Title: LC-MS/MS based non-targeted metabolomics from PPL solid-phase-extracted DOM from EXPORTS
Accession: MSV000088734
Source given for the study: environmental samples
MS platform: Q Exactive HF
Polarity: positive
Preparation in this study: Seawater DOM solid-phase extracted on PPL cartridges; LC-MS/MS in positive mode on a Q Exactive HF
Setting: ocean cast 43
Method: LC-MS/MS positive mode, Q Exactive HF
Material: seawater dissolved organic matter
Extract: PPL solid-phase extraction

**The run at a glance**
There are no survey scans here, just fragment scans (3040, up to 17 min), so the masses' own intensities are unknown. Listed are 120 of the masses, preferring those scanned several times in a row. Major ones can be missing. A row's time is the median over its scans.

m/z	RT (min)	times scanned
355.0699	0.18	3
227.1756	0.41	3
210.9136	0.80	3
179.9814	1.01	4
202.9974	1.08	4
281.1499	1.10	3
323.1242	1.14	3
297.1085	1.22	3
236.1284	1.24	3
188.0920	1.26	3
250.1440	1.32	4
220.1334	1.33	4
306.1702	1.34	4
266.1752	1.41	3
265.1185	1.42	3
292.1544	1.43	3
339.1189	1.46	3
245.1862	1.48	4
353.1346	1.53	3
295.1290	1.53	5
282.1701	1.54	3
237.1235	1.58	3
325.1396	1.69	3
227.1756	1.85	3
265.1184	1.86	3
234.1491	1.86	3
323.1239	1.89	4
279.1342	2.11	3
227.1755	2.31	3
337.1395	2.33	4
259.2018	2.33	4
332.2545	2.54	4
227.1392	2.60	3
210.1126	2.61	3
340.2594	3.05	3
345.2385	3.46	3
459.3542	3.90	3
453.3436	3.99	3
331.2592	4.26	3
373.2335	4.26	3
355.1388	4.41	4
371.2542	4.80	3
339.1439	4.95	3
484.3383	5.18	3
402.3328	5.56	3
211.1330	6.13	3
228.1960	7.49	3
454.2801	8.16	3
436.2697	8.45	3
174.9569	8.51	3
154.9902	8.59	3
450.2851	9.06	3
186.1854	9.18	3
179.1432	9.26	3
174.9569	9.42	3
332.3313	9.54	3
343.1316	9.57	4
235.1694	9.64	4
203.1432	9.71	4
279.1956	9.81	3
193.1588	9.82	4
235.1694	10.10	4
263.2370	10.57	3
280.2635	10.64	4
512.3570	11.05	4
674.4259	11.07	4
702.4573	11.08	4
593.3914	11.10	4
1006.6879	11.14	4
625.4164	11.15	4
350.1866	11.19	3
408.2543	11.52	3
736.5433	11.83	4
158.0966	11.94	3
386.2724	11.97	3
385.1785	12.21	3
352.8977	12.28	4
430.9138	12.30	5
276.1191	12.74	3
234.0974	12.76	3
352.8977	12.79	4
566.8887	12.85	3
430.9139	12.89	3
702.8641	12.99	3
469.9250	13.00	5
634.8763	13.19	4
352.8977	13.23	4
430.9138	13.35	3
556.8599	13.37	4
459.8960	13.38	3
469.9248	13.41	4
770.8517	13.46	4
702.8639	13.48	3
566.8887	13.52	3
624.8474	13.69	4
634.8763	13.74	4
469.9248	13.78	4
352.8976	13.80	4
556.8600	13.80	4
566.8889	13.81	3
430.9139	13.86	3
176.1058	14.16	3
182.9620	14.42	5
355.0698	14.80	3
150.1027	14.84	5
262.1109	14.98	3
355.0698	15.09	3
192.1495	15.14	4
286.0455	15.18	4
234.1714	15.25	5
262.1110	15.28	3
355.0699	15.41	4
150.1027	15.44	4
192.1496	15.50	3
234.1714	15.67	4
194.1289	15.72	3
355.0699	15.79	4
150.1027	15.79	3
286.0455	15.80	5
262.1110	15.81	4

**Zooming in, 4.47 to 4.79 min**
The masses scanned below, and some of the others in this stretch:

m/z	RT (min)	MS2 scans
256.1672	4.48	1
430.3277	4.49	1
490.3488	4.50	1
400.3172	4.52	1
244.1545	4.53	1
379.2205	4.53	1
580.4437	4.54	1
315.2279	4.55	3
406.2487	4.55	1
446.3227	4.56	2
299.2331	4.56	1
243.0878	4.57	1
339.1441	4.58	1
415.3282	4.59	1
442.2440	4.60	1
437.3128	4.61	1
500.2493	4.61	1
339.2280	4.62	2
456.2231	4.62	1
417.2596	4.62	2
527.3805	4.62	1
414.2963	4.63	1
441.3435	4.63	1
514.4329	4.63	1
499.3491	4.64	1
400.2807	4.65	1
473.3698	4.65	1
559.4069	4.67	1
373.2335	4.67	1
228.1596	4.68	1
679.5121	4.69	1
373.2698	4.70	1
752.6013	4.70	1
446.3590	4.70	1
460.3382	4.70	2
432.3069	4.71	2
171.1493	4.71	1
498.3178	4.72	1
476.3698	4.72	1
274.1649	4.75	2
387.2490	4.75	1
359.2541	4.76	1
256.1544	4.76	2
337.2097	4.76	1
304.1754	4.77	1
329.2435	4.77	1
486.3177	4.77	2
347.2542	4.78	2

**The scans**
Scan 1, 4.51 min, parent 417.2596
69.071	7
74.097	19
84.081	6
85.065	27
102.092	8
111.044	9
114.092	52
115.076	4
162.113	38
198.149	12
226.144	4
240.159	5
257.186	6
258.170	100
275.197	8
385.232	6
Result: Composition C20H37N2O7+; not identified further. (p = 0.96).
Assigned peaks: 275.197 = C13H27N2O4+; 258.170 = C13H24NO4+; 257.186 = C13H25N2O3+; 240.159 = C13H22NO3+; 226.144 = C12H20NO3+; 162.113 = C7H16NO3+; 115.076 = C6H11O2+; 114.092 = C6H12NO+; 111.044 = C6H7O2+; 102.092 = C5H12NO+; 85.065 = C5H9O+; 84.081 = C5H10N+; 74.097 = C4H12N+; 69.071 = C5H9+

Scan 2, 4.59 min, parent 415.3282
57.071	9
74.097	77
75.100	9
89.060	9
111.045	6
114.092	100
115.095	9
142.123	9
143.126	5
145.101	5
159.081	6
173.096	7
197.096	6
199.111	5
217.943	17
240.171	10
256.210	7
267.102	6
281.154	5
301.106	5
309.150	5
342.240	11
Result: By mass alone: 173.096 C12H13O+, 159.081 C11H11O+, 142.123 C8H16NO+, 114.092 C6H12NO+, 111.045 C6H7O2+, 89.060 C4H9O2+, 74.097 C4H12N+, 57.071 C4H9+. Formula candidates: C21H43N4O4+ 0.35.

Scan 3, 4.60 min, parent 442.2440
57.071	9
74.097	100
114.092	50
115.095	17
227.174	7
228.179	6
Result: By mass alone: 114.092 C6H12NO+, 74.097 C4H12N+.

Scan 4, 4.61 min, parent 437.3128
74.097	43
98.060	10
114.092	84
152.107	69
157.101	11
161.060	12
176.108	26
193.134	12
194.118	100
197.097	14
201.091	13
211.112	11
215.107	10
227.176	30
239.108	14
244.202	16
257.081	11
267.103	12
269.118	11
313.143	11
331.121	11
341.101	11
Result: Best ion formula, uncertain: C23H41N4O4+. A better scan would help confirm this. (p = 0.86).
Assigned peaks: 239.108 = C16H15O2+; 227.176 = C12H23N2O2+; 215.107 = C14H15O2+; 211.112 = C15H15O+; 201.091 = C11H11N3O+•; 197.097 = C14H13O+; 194.118 = C11H16NO2+; 193.134 = C11H17N2O+; 176.108 = C11H14NO+; 161.060 = C10H9O2+; 157.101 = C12H13+; 152.107 = C9H14NO+; 114.092 = C6H12NO+; 98.060 = C5H8NO+; 74.097 = C4H12N+

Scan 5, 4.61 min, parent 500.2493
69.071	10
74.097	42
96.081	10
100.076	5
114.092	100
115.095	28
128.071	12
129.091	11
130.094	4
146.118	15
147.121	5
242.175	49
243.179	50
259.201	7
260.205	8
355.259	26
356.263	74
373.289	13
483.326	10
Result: By mass alone: 146.118 C7H16NO2+, 129.091 C7H13O2+, 128.071 C6H10NO2+, 114.092 C6H12NO+, 100.076 C5H10NO+, 96.081 C6H10N+, 74.097 C4H12N+, 69.071 C5H9+.

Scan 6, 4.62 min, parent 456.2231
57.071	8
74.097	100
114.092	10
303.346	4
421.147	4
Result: By mass alone: 114.092 C6H12NO+, 74.097 C4H12N+.

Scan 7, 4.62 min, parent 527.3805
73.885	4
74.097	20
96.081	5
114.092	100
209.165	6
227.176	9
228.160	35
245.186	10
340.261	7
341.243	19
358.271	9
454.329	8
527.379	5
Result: C27H51N4O6+; most likely C27H50N4O6 as [M+H]+. No structure assigned. (p = 0.96). Class: Fatty Acyls.
Assigned peaks: 527.379 = precursor; 454.329 = C24H44N3O5+; 358.271 = C18H36N3O4+; 340.261 = C18H34N3O3+; 245.186 = C12H25N2O3+; 228.160 = C12H22NO3+; 227.176 = C12H23N2O2+; 209.165 = C12H21N2O+; 114.092 = C6H12NO+; 96.081 = C6H10N+; 74.097 = C4H12N+
Ranked candidates for C27H50N4O6 [M+H]+: CCC(=O)NCCCCCC(=O)NCCCCCC(=O)NCCCCCC(=O)NCCCCCC(=O)O (in silico) (0.22); something else (0.78)

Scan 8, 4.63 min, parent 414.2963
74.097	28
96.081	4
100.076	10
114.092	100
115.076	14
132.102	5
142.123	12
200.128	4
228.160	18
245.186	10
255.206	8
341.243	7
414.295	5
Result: C21H40N3O5+; most likely C21H39N3O5 as [M+H]+. No structure assigned. (p = 0.95).
Assigned peaks: 414.295 = precursor; 228.160 = C12H22NO3+; 142.123 = C8H16NO+; 132.102 = C6H14NO2+; 115.076 = C6H11O2+; 114.092 = C6H12NO+; 100.076 = C5H10NO+; 96.081 = C6H10N+; 74.097 = C4H12N+

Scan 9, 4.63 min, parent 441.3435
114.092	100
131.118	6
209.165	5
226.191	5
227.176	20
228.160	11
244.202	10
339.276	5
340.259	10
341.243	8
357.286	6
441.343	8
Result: Best ion formula, uncertain: C23H45N4O4+. (p = 0.68).
Assigned peaks: 441.343 = precursor; 244.202 = C12H26N3O2+; 228.160 = C12H22NO3+; 227.176 = C12H23N2O2+; 226.191 = C12H24N3O+; 209.165 = C12H21N2O+; 131.118 = C6H15N2O+; 114.092 = C6H12NO+

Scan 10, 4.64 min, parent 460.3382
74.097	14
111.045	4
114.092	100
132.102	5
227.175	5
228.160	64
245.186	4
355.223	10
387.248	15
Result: Best ion formula, uncertain: C23H46N3O6+. (p = 0.55).
Assigned peaks: 245.186 = C12H25N2O3+; 228.160 = C12H22NO3+; 227.175 = C12H23N2O2+; 132.102 = C6H14NO2+; 114.092 = C6H12NO+; 111.045 = C6H7O2+; 74.097 = C4H12N+

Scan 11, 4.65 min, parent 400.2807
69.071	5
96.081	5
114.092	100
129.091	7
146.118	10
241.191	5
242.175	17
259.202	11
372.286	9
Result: C20H38N3O5+; most likely C20H37N3O5 as [M+H]+. No structure assigned. (p = 0.98).
Assigned peaks: 259.202 = C13H27N2O3+; 242.175 = C13H24NO3+; 241.191 = C13H25N2O2+; 146.118 = C7H16NO2+; 129.091 = C7H13O2+; 114.092 = C6H12NO+; 96.081 = C6H10N+; 69.071 = C5H9+
Ranked candidates for C20H37N3O5 [M+H]+: COC(=O)CCCCCNC(=O)CCCCCNC(=O)CCCCCNC=O (in silico) (0.17); something else (0.83)

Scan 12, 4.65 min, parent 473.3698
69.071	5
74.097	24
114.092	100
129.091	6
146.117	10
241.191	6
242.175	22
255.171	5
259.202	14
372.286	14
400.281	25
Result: By mass alone: 129.091 C7H13O2+, 114.092 C6H12NO+, 74.097 C4H12N+. Formula candidates: C24H49N4O5+ 0.15.

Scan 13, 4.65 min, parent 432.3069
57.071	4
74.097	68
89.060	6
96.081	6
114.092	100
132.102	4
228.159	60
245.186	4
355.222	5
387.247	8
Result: Best ion formula, uncertain: C21H42N3O6+. (p = 0.55).
Assigned peaks: 228.159 = C12H22NO3+; 132.102 = C6H14NO2+; 114.092 = C6H12NO+; 96.081 = C6H10N+; 74.097 = C4H12N+; 57.071 = C4H9+

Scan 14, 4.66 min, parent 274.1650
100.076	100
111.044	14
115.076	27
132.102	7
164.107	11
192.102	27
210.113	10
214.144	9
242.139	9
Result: C13H24NO5+; most likely C13H23NO5 as [M+H]+. No structure assigned. (p = 0.99). Class: Fatty Acyls.
Assigned peaks: 242.139 = C12H20NO4+; 214.144 = C11H20NO3+; 210.113 = C11H16NO3+; 192.102 = C11H14NO2+; 164.107 = C10H14NO+; 132.102 = C6H14NO2+; 115.076 = C6H11O2+; 111.044 = C6H7O2+; 100.076 = C5H10NO+

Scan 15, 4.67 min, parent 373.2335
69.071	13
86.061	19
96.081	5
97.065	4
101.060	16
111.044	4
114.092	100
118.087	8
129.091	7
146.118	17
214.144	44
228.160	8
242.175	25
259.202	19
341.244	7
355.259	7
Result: C18H33N2O6+; most likely C18H32N2O6 as [M+H]+. No structure assigned. (p = 0.99). Class: Carboxylic acids and derivatives.
Assigned peaks: 259.202 = C13H27N2O3+; 242.175 = C13H24NO3+; 228.160 = C12H22NO3+; 214.144 = C11H20NO3+; 146.118 = C7H16NO2+; 129.091 = C7H13O2+; 118.087 = C5H12NO2+; 114.092 = C6H12NO+; 111.044 = C6H7O2+; 101.060 = C5H9O2+; 97.065 = C6H9O+; 96.081 = C6H10N+; 86.061 = C4H8NO+; 69.071 = C5H9+

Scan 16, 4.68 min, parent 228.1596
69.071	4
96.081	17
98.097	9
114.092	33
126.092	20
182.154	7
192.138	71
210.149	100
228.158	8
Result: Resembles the [M+H]+ spectrum of swainsonine (OC1CN2CCCC(O)C2C1O, m/z 174.1125); the precursor differs by +C4H6. 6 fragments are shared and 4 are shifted. So [M+H]+ of C12H21NO3. Treat the relationship as a lead only.
Assigned peaks: 228.158 = precursor; 210.149 = C12H20NO2+; 192.138 = C12H18NO+; 182.154 = C11H20NO+; 114.092 = C6H12NO+; 96.081 = C6H10N+; 69.071 = C5H9+

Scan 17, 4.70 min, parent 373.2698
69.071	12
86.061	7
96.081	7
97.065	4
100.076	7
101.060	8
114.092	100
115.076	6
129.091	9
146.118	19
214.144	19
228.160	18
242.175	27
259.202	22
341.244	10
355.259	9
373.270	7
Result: C19H37N2O5+; most likely C19H36N2O5 as [M+H]+. No structure assigned. (p = 1.00). Class: Fatty Acyls.
Assigned peaks: 373.270 = precursor; 341.244 = C18H33N2O4+; 259.202 = C13H27N2O3+; 242.175 = C13H24NO3+; 228.160 = C12H22NO3+; 214.144 = C11H20NO3+; 146.118 = C7H16NO2+; 129.091 = C7H13O2+; 115.076 = C6H11O2+; 114.092 = C6H12NO+; 101.060 = C5H9O2+; 100.076 = C5H10NO+; 97.065 = C6H9O+; 96.081 = C6H10N+; 86.061 = C4H8NO+; 69.071 = C5H9+

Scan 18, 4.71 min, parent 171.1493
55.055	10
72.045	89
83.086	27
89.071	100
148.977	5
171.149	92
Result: C9H19N2O+; most likely C9H18N2O as [M+H]+. No structure assigned. (p = 0.90).
Assigned peaks: 171.149 = precursor; 89.071 = C3H9N2O+; 83.086 = C6H11+; 72.045 = C3H6NO+; 55.055 = C4H7+
Ranked candidates for C9H18N2O [M+H]+: 3-Cyclohexyl-1,1-dimethylurea, CN(C)C(=O)NC1CCCCC1 (0.14); something else (0.86)

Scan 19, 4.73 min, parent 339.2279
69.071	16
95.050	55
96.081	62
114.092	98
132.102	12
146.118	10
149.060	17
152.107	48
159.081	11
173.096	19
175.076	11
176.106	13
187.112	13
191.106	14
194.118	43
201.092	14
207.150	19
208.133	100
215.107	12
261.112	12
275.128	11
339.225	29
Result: Composition C18H31N2O4+; not identified further. (p = 0.99).
Assigned peaks: 208.133 = C12H18NO2+; 207.150 = C12H19N2O+; 194.118 = C11H16NO2+; 191.106 = C12H15O2+; 175.076 = C11H11O2+; 173.096 = C12H13O+; 159.081 = C11H11O+; 152.107 = C9H14NO+; 149.060 = C9H9O2+; 146.118 = C7H16NO2+; 132.102 = C6H14NO2+; 114.092 = C6H12NO+; 96.081 = C6H10N+; 95.050 = C6H7O+; 69.071 = C5H9+

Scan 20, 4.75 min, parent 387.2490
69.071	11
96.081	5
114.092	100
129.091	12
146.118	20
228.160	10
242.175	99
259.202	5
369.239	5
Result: C19H35N2O6+; most likely C19H34N2O6 as [M+H]+. No structure assigned. (p = 1.00). Class: Fatty Acyls.
Assigned peaks: 259.202 = C13H27N2O3+; 242.175 = C13H24NO3+; 228.160 = C12H22NO3+; 146.118 = C7H16NO2+; 129.091 = C7H13O2+; 114.092 = C6H12NO+; 96.081 = C6H10N+; 69.071 = C5H9+
Ranked candidates for C19H34N2O6 [M+H]+: COC(=O)CCCCCNC(=O)CCCCCNC(=O)CCCCC(=O)O (in silico) (0.16); something else (0.84)

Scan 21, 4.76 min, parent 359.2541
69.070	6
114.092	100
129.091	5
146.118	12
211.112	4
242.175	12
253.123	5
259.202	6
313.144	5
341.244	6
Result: C18H35N2O5+; most likely C18H34N2O5 as [M+H]+. No structure assigned. (p = 0.96). Class: Fatty Acyls.
Assigned peaks: 341.244 = C18H33N2O4+; 259.202 = C13H27N2O3+; 242.175 = C13H24NO3+; 146.118 = C7H16NO2+; 129.091 = C7H13O2+; 114.092 = C6H12NO+; 69.070 = C5H9+

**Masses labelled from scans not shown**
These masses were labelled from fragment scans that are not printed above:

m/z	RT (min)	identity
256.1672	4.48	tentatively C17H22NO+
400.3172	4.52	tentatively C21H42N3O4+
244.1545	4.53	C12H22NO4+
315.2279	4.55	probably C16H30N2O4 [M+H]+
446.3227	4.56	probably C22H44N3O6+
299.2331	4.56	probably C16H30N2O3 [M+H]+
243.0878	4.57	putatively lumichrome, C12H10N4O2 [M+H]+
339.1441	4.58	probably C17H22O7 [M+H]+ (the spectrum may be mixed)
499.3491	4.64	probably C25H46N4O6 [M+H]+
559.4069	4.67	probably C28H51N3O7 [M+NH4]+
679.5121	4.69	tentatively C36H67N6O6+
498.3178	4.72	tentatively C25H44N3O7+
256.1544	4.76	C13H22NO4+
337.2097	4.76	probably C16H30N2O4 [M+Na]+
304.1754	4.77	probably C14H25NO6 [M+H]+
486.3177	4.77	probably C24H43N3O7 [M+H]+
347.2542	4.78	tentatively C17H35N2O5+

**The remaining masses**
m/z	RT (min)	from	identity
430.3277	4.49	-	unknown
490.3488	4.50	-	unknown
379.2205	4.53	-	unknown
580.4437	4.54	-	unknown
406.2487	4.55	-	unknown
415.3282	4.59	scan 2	unknown
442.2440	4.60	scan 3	unknown
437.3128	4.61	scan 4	tentatively C23H41N4O4+
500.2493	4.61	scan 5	unknown
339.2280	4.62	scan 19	C18H31N2O4+
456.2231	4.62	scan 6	unknown
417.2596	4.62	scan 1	C20H37N2O7+
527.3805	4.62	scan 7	probably C27H50N4O6 [M+H]+
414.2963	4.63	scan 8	probably C21H39N3O5 [M+H]+
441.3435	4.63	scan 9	tentatively C23H45N4O4+
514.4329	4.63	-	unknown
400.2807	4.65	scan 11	probably C20H37N3O5 [M+H]+
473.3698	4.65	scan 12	unknown
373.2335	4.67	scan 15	probably C18H32N2O6 [M+H]+
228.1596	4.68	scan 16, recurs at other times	probably C12H21NO3 [M+H]+ (perhaps background, or a peak's tail)
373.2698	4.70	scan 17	probably C19H36N2O5 [M+H]+
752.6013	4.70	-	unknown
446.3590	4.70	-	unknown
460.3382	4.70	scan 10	tentatively C23H46N3O6+
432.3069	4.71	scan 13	tentatively C21H42N3O6+
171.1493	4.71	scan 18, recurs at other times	probably C9H18N2O [M+H]+ (perhaps background, or a peak's tail)
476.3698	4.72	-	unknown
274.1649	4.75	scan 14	probably C13H23NO5 [M+H]+
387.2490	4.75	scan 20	probably C19H34N2O6 [M+H]+
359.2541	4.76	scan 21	probably C18H34N2O5 [M+H]+
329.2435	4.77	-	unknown